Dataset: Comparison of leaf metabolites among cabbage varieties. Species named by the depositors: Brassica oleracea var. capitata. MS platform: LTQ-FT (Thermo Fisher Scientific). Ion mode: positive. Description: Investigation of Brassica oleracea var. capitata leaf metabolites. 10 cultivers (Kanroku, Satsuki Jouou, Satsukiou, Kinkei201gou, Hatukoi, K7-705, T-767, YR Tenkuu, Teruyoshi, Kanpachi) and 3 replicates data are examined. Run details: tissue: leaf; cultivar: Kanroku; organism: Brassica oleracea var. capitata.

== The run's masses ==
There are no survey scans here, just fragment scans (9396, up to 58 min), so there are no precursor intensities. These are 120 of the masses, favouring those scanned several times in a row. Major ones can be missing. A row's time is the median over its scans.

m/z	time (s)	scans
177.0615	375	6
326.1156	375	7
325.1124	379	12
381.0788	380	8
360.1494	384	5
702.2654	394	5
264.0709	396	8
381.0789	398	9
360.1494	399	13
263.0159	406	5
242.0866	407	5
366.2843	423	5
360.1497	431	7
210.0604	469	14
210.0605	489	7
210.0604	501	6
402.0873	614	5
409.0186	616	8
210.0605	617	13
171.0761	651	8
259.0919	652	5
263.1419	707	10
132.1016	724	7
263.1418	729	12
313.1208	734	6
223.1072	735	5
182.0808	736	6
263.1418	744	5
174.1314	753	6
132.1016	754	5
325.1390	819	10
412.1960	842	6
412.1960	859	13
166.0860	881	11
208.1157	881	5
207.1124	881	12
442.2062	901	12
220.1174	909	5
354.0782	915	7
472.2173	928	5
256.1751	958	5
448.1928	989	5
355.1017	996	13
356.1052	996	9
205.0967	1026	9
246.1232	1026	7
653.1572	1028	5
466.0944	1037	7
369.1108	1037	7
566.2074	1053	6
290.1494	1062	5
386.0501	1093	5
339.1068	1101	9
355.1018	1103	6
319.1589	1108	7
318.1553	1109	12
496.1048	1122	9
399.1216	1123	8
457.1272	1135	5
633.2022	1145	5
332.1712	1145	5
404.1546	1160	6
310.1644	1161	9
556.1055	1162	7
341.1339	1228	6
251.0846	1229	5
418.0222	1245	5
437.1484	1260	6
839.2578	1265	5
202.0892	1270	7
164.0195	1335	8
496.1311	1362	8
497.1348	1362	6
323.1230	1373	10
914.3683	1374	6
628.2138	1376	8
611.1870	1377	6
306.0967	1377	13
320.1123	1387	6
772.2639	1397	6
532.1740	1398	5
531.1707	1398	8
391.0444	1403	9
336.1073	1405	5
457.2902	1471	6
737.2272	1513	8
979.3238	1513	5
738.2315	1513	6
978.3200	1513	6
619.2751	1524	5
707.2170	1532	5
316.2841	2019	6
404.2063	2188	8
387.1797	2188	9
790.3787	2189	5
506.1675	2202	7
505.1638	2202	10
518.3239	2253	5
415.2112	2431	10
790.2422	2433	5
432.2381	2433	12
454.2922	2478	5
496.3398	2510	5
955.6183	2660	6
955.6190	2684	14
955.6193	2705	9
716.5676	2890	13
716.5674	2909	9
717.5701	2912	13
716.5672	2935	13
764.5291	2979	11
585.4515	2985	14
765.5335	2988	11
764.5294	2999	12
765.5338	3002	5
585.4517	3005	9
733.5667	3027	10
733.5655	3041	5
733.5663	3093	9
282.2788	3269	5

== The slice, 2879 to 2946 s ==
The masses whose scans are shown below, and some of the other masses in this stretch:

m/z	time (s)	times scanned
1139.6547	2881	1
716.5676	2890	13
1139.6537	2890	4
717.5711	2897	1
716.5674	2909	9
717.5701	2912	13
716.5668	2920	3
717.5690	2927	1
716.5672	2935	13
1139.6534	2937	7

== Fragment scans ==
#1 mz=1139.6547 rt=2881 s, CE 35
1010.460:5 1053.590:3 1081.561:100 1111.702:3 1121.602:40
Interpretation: Ion formula probably C60H92KN8O11+. Another ion of the same compound would help confirm this. Some main peaks are unassigned, so the spectrum may be mixed.

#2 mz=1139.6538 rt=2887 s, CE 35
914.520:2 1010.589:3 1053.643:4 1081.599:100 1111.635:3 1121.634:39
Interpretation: Tentatively Aureobasidin A, CCC(C)C1NC(=O)C2CCCN2C(=O)C(Cc2ccccc2)N(C)C(=O)C(Cc2ccccc2)NC(=O)C(C(C)C)N(C)C(=O)C(C(C)CC)OC(=O)C(C(C)(C)O)N(C)C(=O)C(CC(C)C)NC(=O)C(C(C)C)N(C)C1=O or a related isomer (C60H92N8O11, [M+K]+). Another ion of the same compound would help confirm this.
Peak assignments:
1121.634: C60H90KN8O10+ (H2O lost)

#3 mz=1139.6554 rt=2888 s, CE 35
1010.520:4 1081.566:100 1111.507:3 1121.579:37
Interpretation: Tentatively Aureobasidin A, CCC(C)C1NC(=O)C2CCCN2C(=O)C(Cc2ccccc2)N(C)C(=O)C(Cc2ccccc2)NC(=O)C(C(C)C)N(C)C(=O)C(C(C)CC)OC(=O)C(C(C)(C)O)N(C)C(=O)C(CC(C)C)NC(=O)C(C(C)C)N(C)C1=O or a related isomer (C60H92N8O11, [M+K]+). Another ion of the same compound would help confirm this.
Peak assignments:
1010.520: C54H77KN5O11+
1081.566: C56H82KN8O11+ (C4H10 lost)

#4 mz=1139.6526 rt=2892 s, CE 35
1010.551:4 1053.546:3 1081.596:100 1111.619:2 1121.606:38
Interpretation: Tentatively Aureobasidin A, CCC(C)C1NC(=O)C2CCCN2C(=O)C(Cc2ccccc2)N(C)C(=O)C(Cc2ccccc2)NC(=O)C(C(C)C)N(C)C(=O)C(C(C)CC)OC(=O)C(C(C)(C)O)N(C)C(=O)C(CC(C)C)NC(=O)C(C(C)C)N(C)C1=O or a related isomer (C60H92N8O11, [M+K]+). Another ion of the same compound would help confirm this.
Peak assignments:
1081.596: C58H86KN6O11+ (C2H6N2 lost)

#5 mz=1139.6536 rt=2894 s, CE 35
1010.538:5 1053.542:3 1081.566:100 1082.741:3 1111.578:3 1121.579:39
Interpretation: Tentatively Aureobasidin A, CCC(C)C1NC(=O)C2CCCN2C(=O)C(Cc2ccccc2)N(C)C(=O)C(Cc2ccccc2)NC(=O)C(C(C)C)N(C)C(=O)C(C(C)CC)OC(=O)C(C(C)(C)O)N(C)C(=O)C(CC(C)C)NC(=O)C(C(C)C)N(C)C1=O or a related isomer (C60H92N8O11, [M+K]+). Another ion of the same compound would help confirm this.
Peak assignments:
1081.566: C56H82KN8O11+ (C4H10 lost)

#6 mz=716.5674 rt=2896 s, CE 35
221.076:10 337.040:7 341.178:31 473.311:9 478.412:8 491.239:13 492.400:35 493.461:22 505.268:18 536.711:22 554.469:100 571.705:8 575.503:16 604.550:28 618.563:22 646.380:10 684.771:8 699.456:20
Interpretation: Ion formula probably C40H78NO9+. This scan alone may not settle the call.
Peak assignments:
473.311: C25H45O8+
478.412: C26H56NO6+
493.461: C32H61O3+
575.503: C37H67O4+
604.550: C35H74NO6+
618.563: C36H76NO6+ (C4H2O3 lost)

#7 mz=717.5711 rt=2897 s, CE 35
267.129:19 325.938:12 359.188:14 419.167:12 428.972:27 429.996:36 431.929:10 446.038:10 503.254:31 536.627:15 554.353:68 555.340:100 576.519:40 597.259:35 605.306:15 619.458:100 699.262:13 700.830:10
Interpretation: Ion formula probably C40H78NO9+. What was isolated is the M+1 isotope of that ion.

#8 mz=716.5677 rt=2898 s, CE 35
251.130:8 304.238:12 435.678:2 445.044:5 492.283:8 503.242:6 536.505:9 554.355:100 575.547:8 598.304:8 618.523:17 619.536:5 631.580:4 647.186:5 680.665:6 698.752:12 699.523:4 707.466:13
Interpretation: Ion formula probably C40H78NO9+. This scan alone may not settle the call. Some main peaks are unassigned, so the spectrum may be mixed.

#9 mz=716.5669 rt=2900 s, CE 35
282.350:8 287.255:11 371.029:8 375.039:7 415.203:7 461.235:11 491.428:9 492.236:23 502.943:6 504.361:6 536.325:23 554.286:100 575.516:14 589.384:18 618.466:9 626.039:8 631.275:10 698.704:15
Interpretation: Ion formula probably C40H78NO9+. This scan alone may not settle the call. Some main peaks are unassigned, so the spectrum may be mixed.

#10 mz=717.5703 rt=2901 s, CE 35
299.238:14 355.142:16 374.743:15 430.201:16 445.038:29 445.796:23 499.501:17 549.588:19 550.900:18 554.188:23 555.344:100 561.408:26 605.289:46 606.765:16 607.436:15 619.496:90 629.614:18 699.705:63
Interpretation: Ion formula probably C40H78NO9+. What was isolated is the M+1 isotope of that ion.

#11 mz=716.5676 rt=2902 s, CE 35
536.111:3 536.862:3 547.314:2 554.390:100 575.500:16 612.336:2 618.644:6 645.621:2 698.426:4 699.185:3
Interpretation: Ion formula probably C40H78NO9+. This scan alone may not settle the call. Some main peaks are unassigned, so the spectrum may be mixed.

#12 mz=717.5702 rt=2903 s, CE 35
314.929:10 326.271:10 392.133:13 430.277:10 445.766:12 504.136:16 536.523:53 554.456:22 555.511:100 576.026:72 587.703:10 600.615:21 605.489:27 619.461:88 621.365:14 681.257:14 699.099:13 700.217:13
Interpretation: Tentatively the lipid HexCer 34:1;O3 (C40H77NO9, [M+H]+). What was isolated is the M+1 isotope of that ion.

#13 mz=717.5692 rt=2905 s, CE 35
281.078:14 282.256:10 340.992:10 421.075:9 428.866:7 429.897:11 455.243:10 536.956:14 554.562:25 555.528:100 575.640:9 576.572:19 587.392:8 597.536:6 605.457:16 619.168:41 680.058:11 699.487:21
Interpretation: Ion formula probably C40H78NO9+. What was isolated is the M+1 isotope of that ion.

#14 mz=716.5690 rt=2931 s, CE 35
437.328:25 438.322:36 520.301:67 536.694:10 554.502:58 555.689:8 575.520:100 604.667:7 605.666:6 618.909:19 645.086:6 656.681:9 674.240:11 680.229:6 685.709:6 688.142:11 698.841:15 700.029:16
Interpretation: Ion formula probably C40H78NO9+. This scan alone may not settle the call.
Peak assignments:
575.520: C34H71O6+

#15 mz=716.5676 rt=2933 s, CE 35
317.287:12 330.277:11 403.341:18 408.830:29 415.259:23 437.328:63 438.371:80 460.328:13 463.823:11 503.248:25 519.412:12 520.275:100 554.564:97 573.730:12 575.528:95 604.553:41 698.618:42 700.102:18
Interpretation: Ion formula probably C40H78NO9+. This scan alone may not settle the call.
Peak assignments:
317.287: C22H37O+
330.277: C22H36NO+
403.341: C23H47O5+
460.328: C24H46NO7+
575.528: C34H71O6+
604.553: C35H74NO6+

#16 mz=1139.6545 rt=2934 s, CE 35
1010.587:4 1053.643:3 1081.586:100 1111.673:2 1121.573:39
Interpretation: Tentatively Aureobasidin A, CCC(C)C1NC(=O)C2CCCN2C(=O)C(Cc2ccccc2)N(C)C(=O)C(Cc2ccccc2)NC(=O)C(C(C)C)N(C)C(=O)C(C(C)CC)OC(=O)C(C(C)(C)O)N(C)C(=O)C(CC(C)C)NC(=O)C(C(C)C)N(C)C1=O or a related isomer (C60H92N8O11, [M+K]+). Another ion of the same compound would help confirm this.

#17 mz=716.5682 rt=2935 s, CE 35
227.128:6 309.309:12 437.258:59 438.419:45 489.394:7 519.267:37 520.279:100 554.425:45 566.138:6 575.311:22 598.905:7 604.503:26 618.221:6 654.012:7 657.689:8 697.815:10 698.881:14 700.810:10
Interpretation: Ion formula probably C40H78NO9+. This scan alone may not settle the call. Some main peaks are unassigned, so the spectrum may be mixed.

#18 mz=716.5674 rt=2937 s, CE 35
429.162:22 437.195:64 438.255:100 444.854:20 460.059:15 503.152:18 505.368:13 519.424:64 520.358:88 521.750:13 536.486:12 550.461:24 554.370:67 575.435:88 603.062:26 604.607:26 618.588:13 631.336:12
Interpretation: Ion formula probably C40H78NO9+. This scan alone may not settle the call. Some main peaks are unassigned, so the spectrum may be mixed.

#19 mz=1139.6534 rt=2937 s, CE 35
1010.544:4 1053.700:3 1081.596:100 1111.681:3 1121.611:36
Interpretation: Tentatively Aureobasidin A, CCC(C)C1NC(=O)C2CCCN2C(=O)C(Cc2ccccc2)N(C)C(=O)C(Cc2ccccc2)NC(=O)C(C(C)C)N(C)C(=O)C(C(C)CC)OC(=O)C(C(C)(C)O)N(C)C(=O)C(CC(C)C)NC(=O)C(C(C)C)N(C)C1=O or a related isomer (C60H92N8O11, [M+K]+). Another ion of the same compound would help confirm this.
Peak assignments:
1081.596: C58H86KN6O11+ (C2H6N2 lost)

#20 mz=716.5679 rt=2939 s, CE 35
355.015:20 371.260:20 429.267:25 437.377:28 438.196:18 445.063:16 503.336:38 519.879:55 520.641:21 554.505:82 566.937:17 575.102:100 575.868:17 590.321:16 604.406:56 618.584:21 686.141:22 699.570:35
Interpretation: Ion formula probably C40H78NO9+. This scan alone may not settle the call. Some main peaks are unassigned, so the spectrum may be mixed.

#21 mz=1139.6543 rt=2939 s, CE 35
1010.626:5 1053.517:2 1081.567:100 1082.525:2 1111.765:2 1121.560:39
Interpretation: Tentatively Aureobasidin A, CCC(C)C1NC(=O)C2CCCN2C(=O)C(Cc2ccccc2)N(C)C(=O)C(Cc2ccccc2)NC(=O)C(C(C)C)N(C)C(=O)C(C(C)CC)OC(=O)C(C(C)(C)O)N(C)C(=O)C(CC(C)C)NC(=O)C(C(C)C)N(C)C1=O or a related isomer (C60H92N8O11, [M+K]+). Another ion of the same compound would help confirm this.
Peak assignments:
1081.567: C56H82KN8O11+ (C4H10 lost)

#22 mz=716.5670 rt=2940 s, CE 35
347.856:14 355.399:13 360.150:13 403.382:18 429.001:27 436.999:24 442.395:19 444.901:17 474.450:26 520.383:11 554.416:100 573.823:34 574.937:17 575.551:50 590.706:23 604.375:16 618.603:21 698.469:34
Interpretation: Ion formula probably C40H78NO9+. This scan alone may not settle the call.

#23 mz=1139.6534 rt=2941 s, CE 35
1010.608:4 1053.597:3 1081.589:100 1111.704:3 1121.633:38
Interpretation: Tentatively Aureobasidin A, CCC(C)C1NC(=O)C2CCCN2C(=O)C(Cc2ccccc2)N(C)C(=O)C(Cc2ccccc2)NC(=O)C(C(C)C)N(C)C(=O)C(C(C)CC)OC(=O)C(C(C)(C)O)N(C)C(=O)C(CC(C)C)NC(=O)C(C(C)C)N(C)C1=O or a related isomer (C60H92N8O11, [M+K]+). Another ion of the same compound would help confirm this.
Peak assignments:
1121.633: C60H90KN8O10+ (H2O lost)

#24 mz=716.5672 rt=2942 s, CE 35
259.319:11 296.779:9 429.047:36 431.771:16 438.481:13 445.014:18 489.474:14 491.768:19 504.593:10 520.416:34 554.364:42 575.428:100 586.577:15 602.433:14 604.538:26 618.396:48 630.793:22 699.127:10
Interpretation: Ion formula probably C40H78NO9+. This scan alone may not settle the call. Some main peaks are unassigned, so the spectrum may be mixed.

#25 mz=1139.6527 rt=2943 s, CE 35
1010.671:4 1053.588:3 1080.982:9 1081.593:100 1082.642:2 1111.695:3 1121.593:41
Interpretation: Tentatively Aureobasidin A, CCC(C)C1NC(=O)C2CCCN2C(=O)C(Cc2ccccc2)N(C)C(=O)C(Cc2ccccc2)NC(=O)C(C(C)C)N(C)C(=O)C(C(C)CC)OC(=O)C(C(C)(C)O)N(C)C(=O)C(CC(C)C)NC(=O)C(C(C)C)N(C)C1=O or a related isomer (C60H92N8O11, [M+K]+). Another ion of the same compound would help confirm this.
Peak assignments:
1081.593: C58H86KN6O11+ (C2H6N2 lost)

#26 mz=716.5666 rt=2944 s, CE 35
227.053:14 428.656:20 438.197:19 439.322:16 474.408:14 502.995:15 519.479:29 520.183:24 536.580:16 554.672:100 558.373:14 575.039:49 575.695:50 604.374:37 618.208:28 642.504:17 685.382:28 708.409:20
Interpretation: Ion formula probably C40H78NO9+. This scan alone may not settle the call. Some main peaks are unassigned, so the spectrum may be mixed.

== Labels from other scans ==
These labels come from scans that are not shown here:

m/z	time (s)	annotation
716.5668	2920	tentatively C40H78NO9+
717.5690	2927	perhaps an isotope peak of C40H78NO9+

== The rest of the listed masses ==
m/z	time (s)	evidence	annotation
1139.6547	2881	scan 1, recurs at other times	tentatively C60H92KN8O11+ (the spectrum may be mixed) (perhaps background, or a peak's tail)
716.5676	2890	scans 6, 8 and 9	tentatively C40H78NO9+
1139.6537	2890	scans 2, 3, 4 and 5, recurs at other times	tentatively Aureobasidin A or an isomer, C60H92N8O11 [M+K]+ (perhaps background, or a peak's tail)
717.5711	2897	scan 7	perhaps an isotope peak of C40H78NO9+
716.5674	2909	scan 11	tentatively C40H78NO9+ (the spectrum may be mixed)
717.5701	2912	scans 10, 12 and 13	perhaps an isotope peak of C40H78NO9+
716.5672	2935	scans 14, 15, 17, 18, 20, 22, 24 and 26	tentatively C40H78NO9+
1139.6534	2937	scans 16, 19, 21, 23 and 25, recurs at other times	tentatively Aureobasidin A or an isomer, C60H92N8O11 [M+K]+ (perhaps background, or a peak's tail)